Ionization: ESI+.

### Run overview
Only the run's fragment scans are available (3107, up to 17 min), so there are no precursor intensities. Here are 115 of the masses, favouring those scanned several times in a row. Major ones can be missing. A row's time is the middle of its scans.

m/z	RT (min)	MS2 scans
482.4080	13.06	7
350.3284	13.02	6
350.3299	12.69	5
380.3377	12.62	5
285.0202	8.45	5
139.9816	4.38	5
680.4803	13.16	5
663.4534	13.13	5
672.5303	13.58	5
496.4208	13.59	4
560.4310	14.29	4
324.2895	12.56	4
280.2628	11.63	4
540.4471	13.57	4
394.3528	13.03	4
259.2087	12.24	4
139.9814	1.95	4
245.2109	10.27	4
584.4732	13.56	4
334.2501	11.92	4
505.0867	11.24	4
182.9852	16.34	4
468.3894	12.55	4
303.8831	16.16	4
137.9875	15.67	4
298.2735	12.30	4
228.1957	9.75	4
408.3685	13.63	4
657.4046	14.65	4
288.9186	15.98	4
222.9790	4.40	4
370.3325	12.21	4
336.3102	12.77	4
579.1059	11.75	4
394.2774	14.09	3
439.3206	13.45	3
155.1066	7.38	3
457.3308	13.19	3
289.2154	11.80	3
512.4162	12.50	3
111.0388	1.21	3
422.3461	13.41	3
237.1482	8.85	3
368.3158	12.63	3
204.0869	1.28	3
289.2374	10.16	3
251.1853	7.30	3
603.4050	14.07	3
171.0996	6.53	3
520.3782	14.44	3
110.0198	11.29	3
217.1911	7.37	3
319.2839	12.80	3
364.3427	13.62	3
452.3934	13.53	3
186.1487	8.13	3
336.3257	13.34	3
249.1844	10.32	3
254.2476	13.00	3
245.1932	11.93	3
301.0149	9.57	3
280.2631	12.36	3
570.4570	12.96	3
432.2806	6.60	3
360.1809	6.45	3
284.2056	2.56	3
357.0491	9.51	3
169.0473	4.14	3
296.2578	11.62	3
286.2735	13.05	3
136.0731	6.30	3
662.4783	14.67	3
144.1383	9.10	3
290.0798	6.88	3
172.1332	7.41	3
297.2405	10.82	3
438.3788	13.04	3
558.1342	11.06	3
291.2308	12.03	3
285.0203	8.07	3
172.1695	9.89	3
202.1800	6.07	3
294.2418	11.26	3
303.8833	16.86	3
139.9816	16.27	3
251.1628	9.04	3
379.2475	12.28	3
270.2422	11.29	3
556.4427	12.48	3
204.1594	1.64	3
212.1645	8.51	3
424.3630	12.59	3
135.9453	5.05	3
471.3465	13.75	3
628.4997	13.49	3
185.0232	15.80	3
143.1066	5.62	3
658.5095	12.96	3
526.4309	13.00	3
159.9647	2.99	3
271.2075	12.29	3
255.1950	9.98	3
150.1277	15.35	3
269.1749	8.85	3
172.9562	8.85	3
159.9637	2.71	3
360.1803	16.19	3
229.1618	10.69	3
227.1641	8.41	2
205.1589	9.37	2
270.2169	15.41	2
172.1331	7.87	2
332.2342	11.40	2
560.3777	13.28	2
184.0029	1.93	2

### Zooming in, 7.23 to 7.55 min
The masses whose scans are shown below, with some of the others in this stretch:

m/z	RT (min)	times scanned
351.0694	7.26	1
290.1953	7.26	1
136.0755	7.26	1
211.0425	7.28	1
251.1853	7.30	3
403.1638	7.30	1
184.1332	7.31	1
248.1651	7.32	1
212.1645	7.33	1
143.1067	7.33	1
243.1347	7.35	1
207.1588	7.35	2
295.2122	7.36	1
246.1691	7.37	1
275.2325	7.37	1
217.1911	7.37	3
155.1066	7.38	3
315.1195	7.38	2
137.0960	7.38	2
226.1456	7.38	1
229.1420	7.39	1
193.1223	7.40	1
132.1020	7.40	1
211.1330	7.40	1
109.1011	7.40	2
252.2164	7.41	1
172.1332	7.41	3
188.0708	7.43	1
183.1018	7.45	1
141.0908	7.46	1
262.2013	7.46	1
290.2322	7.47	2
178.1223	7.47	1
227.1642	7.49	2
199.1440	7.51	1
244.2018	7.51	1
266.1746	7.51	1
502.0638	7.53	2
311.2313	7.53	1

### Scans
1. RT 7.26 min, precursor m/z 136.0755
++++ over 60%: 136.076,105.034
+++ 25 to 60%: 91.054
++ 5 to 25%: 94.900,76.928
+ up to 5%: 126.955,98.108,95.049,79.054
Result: Composition C8H10NO+; not identified further. Confidence 1.00.
Assigned peaks: 91.054 C7H7+; 105.034 C7H5O+; 136.076 C8H10NO+ precursor

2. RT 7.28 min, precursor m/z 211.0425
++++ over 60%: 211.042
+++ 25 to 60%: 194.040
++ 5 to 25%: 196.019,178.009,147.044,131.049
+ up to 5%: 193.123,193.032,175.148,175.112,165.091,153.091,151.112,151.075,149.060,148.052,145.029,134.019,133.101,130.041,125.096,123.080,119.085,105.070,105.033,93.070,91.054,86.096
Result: Ion formula probably C10H11O3S+. Confidence 0.59.
Assigned peaks: 131.049 C9H7O+; 145.029 C9H5O2+; 147.044 C9H7O2+; 149.060 C9H9O2+; 151.075 C9H11O2+; 178.009 C9H6O2S+•; 194.040 C10H10O2S+•; 196.019 C9H8O3S+•; 211.042 C10H11O3S+ precursor

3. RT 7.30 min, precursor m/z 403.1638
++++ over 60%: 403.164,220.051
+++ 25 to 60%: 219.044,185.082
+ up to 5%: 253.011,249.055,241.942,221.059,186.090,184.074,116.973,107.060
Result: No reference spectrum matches. Formula: undetermined.

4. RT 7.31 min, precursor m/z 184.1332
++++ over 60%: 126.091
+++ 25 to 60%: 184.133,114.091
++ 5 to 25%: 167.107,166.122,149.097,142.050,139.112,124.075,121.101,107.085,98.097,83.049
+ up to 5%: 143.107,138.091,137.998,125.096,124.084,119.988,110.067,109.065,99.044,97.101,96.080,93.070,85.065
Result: Composition C10H18NO2+; not identified further. Confidence 1.00.
Assigned peaks: 83.049 C5H7O+; 97.101 C7H13+; 98.097 C6H12N+; 107.085 C8H11+; 114.091 C6H12NO+; 121.101 C9H13+; 124.075 C7H10NO+; 126.091 C7H12NO+; 139.112 C9H15O+; 149.097 C10H13O+; 166.122 C10H16NO+; 167.107 C10H15O2+; 184.133 C10H18NO2+ precursor

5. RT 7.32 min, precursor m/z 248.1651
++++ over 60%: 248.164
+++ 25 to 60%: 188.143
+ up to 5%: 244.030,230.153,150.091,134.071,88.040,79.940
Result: Composition C15H22NO2+; not identified further. Confidence 0.94.
Assigned peaks: 188.143 C13H18N+; 248.164 C15H22NO2+ precursor

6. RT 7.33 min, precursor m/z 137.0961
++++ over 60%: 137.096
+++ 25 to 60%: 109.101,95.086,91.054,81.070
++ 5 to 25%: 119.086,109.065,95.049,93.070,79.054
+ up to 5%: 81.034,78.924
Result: Composition C9H13O+; not identified further. Confidence 1.00.
Assigned peaks: 79.054 C6H7+; 81.034 C5H5O+; 81.070 C6H9+; 91.054 C7H7+; 93.070 C7H9+; 95.049 C6H7O+; 95.086 C7H11+; 109.065 C7H9O+; 109.101 C8H13+; 119.086 C9H11+; 137.096 C9H13O+ precursor

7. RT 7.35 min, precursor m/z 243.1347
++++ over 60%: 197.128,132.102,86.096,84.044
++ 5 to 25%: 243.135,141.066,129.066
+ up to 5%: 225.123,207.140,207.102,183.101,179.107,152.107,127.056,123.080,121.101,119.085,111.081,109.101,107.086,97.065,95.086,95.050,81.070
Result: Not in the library, but it fragments like Pyroglutamylvaline (CC(C)C(NC(=O)C1CCC(=O)N1)C(=O)O) offset by +14.0157 = +CH2. So [M+H]+ of C11H18N2O4. Suggests one more CH2 (methylated form or homolog). The formula is firmer than the structure.
Assigned peaks: 84.044 C4H6NO+; 86.096 C5H12N+; 119.085 C9H11+; 129.066 C5H9N2O2+; 132.102 C6H14NO2+; 152.107 C9H14NO+; 197.128 C10H17N2O2+; 225.123 C11H17N2O3+; 243.135 C11H19N2O4+ precursor

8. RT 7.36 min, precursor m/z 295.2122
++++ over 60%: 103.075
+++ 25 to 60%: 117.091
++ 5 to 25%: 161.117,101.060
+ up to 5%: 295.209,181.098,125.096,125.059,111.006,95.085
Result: Ion C14H31O6+, likely [M+H]+ of C14H30O6; structure open. Confidence 0.97. Class: Organooxygen compounds.
Possible structures for C14H30O6 [M+H]+ (probability): CC(O)COC(C)COC(C)COC(C)COCCO (in silico), p=14%; CC(O)COCC(C)OCCOC(C)COCC(C)O, p=3%; not listed, p=83%
Assigned peaks: 101.060 C5H9O2+; 103.075 C5H11O2+; 117.091 C6H13O2+; 125.096 C8H13O+; 161.117 C8H17O3+; 295.209 C14H31O6+ precursor

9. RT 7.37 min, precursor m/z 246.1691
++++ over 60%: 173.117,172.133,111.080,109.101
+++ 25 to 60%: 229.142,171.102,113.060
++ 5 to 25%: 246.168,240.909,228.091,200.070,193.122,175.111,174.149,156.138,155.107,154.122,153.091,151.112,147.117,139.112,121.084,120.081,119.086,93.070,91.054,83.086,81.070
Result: Composition C12H24NO4+; not identified further. Confidence 1.00.
Assigned peaks: 81.070 C6H9+; 83.086 C6H11+; 91.054 C7H7+; 93.070 C7H9+; 109.101 C8H13+; 111.080 C7H11O+; 113.060 C6H9O2+; 119.086 C9H11+; 139.112 C9H15O+; 147.117 C11H15+; 151.112 C10H15O+; 153.091 C9H13O2+; 154.122 C9H16NO+; 155.107 C9H15O2+; 156.138 C9H18NO+; 171.102 C9H15O3+; 172.133 C9H18NO2+; 173.117 C9H17O3+; 174.149 C9H20NO2+; 175.111 C12H15O+; 193.122 C12H17O2+; 229.142 C12H21O4+; 246.168 C12H24NO4+ precursor

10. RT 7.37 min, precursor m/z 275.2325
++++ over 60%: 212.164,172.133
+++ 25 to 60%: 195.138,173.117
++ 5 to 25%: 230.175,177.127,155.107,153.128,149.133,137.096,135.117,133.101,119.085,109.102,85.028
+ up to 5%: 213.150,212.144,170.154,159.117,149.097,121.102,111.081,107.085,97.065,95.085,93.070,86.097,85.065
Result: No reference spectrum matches. Formula candidates: C14H31N2O3+ 0.16. Precursor loses C2H7N to 230.175. Low-mass fragments fit 173.117 C9H17O3+.

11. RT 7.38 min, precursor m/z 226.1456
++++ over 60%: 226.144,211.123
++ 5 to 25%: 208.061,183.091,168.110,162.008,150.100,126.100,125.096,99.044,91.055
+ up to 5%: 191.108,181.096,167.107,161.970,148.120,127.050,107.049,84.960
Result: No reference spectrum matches. Formula: undetermined. Low-mass fragments fit 99.044 C5H7O2+, 91.055 C7H7+. Commonly read as 91.055 (benzyl or tropylium), though other structures fit.

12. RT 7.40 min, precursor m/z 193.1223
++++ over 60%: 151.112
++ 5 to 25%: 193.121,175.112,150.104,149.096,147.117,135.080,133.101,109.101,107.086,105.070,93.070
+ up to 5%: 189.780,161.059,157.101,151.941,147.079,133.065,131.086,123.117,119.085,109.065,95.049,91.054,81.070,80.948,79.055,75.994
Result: Composition C12H17O2+; not identified further. Confidence 1.00.
Assigned peaks: 93.070 C7H9+; 95.049 C6H7O+; 105.070 C8H9+; 107.086 C8H11+; 109.101 C8H13+; 133.101 C10H13+; 135.080 C9H11O+; 147.117 C11H15+; 149.096 C10H13O+; 151.112 C10H15O+; 175.112 C12H15O+; 193.121 C12H17O2+ precursor

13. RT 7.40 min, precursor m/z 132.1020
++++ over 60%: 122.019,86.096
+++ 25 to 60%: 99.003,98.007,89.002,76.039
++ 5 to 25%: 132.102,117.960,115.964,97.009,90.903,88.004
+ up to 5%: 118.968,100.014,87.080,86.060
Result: Tentatively Leucine, CC(C)CC(N)C(=O)O or a related isomer (C6H13NO2, [M+H]+). Some main peaks are unassigned, so the spectrum may be mixed.

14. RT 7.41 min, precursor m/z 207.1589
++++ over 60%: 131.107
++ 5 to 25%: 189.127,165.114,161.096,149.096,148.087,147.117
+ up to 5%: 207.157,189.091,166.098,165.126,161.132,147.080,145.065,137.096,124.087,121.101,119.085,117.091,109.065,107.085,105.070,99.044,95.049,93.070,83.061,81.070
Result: Ion C10H23O4+, likely [M+H]+ of C10H22O4; structure open. Confidence 0.92. Class: Organooxygen compounds.
Assigned peaks: 105.070 C8H9+; 117.091 C6H13O2+; 131.107 C7H15O2+; 207.157 C10H23O4+ precursor

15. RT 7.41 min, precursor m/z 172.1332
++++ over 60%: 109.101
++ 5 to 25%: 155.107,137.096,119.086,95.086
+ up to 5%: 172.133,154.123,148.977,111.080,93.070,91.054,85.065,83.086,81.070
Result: Composition C9H18NO2+; not identified further. Confidence 1.00.
Assigned peaks: 81.070 C6H9+; 83.086 C6H11+; 95.086 C7H11+; 109.101 C8H13+; 119.086 C9H11+; 137.096 C9H13O+; 155.107 C9H15O2+; 172.133 C9H18NO2+ precursor

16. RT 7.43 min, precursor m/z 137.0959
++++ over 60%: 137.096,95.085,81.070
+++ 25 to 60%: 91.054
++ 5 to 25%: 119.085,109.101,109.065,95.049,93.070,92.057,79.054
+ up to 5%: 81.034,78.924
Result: Composition C9H13O+; not identified further. Confidence 1.00.
Assigned peaks: 79.054 C6H7+; 81.070 C6H9+; 91.054 C7H7+; 93.070 C7H9+; 95.049 C6H7O+; 95.085 C7H11+; 109.065 C7H9O+; 109.101 C8H13+; 119.085 C9H11+; 137.096 C9H13O+ precursor

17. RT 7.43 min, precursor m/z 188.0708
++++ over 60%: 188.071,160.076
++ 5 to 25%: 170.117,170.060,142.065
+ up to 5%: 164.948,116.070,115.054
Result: Composition C11H10NO2+; not identified further. Confidence 1.00.
Assigned peaks: 142.065 C10H8N+; 160.076 C10H10NO+; 170.060 C11H8NO+; 188.071 C11H10NO2+ precursor

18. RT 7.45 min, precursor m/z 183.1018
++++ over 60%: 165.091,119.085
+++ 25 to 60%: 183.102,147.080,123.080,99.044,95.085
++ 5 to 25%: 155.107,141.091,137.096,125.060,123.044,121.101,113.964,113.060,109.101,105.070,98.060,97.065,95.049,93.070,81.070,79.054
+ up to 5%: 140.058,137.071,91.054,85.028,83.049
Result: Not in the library, but it fragments like Loliolide (CC1(C)CC(O)CC2(C)OC(=O)C=C12) offset by -14.0157 = -CH2. Ion C10H15O3+, neutral C10H14O3. The link is tentative.
Assigned peaks: 79.054 C6H7+; 81.070 C6H9+; 83.049 C5H7O+; 85.028 C4H5O2+; 91.054 C7H7+; 93.070 C7H9+; 95.049 C6H7O+; 95.085 C7H11+; 99.044 C5H7O2+; 105.070 C8H9+; 109.101 C8H13+; 113.060 C6H9O2+; 119.085 C9H11+; 121.101 C9H13+; 123.044 C7H7O2+; 123.080 C8H11O+; 137.096 C9H13O+; 147.080 C10H11O+; 155.107 C9H15O2+; 165.091 C10H13O2+; 183.102 C10H15O3+ precursor

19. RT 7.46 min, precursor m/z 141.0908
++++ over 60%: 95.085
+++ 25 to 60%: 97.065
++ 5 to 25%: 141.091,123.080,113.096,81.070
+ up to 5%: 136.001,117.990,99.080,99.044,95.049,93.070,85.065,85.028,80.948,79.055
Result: Composition C8H13O2+; not identified further. Confidence 1.00.
Assigned peaks: 81.070 C6H9+; 95.085 C7H11+; 97.065 C6H9O+; 113.096 C7H13O+; 123.080 C8H11O+; 141.091 C8H13O2+ precursor

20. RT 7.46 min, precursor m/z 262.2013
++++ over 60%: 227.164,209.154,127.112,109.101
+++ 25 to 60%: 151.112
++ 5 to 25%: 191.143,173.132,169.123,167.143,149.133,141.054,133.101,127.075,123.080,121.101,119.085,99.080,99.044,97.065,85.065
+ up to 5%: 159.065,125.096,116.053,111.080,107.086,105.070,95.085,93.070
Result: Ion C13H28NO4+, likely [M+NH4]+ of C13H24O4; structure open. Confidence 0.98.
Possible structures for C13H24O4 [M+NH4]+ (probability): CC(=O)CCC(O)C1(C)CCC(C(C)(C)O)O1, p=11%; not listed, p=89%
Assigned peaks: 85.065 C5H9O+; 97.065 C6H9O+; 99.044 C5H7O2+; 99.080 C6H11O+; 109.101 C8H13+; 119.085 C9H11+; 121.101 C9H13+; 123.080 C8H11O+; 127.075 C7H11O2+; 127.112 C8H15O+; 133.101 C10H13+; 141.054 C7H9O3+; 149.133 C11H17+; 151.112 C10H15O+; 167.143 C11H19O+; 169.123 C10H17O2+; 173.132 C13H17+; 191.143 C13H19O+; 209.154 C13H21O2+; 227.164 C13H23O3+

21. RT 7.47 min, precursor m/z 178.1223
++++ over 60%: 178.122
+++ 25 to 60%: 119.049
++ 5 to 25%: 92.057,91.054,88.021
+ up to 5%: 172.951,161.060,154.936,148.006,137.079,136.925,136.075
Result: Composition C11H16NO+; not identified further. Confidence 1.00.
Assigned peaks: 91.054 C7H7+; 119.049 C8H7O+; 178.122 C11H16NO+ precursor

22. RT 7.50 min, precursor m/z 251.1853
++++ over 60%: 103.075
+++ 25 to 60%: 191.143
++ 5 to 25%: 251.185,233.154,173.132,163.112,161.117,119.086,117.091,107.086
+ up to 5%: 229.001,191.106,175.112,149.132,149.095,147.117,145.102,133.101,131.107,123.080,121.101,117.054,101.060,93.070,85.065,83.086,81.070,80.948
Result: Ion formula probably C12H27O5+. Confidence 0.59.
Assigned peaks: 101.060 C5H9O2+; 103.075 C5H11O2+; 107.086 C8H11+; 117.091 C6H13O2+; 119.086 C9H11+; 161.117 C8H17O3+; 163.112 C11H15O+; 251.185 C12H27O5+ precursor

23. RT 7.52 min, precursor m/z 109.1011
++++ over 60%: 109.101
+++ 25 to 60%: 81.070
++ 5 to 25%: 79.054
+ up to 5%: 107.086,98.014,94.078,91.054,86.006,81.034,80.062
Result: Composition C8H13+; not identified further. Confidence 1.00.
Assigned peaks: 79.054 C6H7+; 81.070 C6H9+; 109.101 C8H13+ precursor

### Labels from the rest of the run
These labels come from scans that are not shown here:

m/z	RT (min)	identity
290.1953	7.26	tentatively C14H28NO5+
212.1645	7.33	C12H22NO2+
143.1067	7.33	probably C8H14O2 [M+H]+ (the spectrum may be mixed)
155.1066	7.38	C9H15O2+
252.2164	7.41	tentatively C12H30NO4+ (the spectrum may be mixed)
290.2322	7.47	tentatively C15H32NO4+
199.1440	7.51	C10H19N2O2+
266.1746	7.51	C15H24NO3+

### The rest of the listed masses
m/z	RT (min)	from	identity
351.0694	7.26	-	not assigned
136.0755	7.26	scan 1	C8H10NO+
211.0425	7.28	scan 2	tentatively C10H11O3S+
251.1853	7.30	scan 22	tentatively C12H27O5+
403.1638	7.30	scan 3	not assigned
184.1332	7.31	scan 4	C10H18NO2+
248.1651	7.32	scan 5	C15H22NO2+
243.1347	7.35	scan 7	probably C11H18N2O4 [M+H]+
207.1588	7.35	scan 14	probably C10H22O4 [M+H]+
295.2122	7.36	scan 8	probably C14H30O6 [M+H]+
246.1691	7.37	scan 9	C12H24NO4+
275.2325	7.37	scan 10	not assigned
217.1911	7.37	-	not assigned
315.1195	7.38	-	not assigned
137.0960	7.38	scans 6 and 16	C9H13O+
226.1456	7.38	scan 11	not assigned
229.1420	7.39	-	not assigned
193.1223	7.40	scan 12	C12H17O2+
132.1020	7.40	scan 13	tentatively Leucine or an isomer, C6H13NO2 [M+H]+ (the spectrum may be mixed)
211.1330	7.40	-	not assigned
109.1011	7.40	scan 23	C8H13+
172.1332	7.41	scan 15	C9H18NO2+, in a PEG-type series, so probably a contaminant
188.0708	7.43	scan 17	C11H10NO2+
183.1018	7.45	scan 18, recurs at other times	C10H15O3+ (perhaps background, or a peak's tail)
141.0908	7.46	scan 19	C8H13O2+
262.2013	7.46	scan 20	probably C13H24O4 [M+NH4]+
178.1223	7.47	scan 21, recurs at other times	C11H16NO+ (perhaps background, or a peak's tail)
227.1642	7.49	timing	probably [M+H-H2O]+ of the molecule that gives 262.2013 (C13H24O4)
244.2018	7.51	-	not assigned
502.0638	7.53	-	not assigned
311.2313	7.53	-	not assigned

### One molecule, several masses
- At 7.46 min, 2 masses probably come from one molecule, C13H24O4: 262.2013 [M+NH4]+ and 227.1642 [M+H-H2O]+.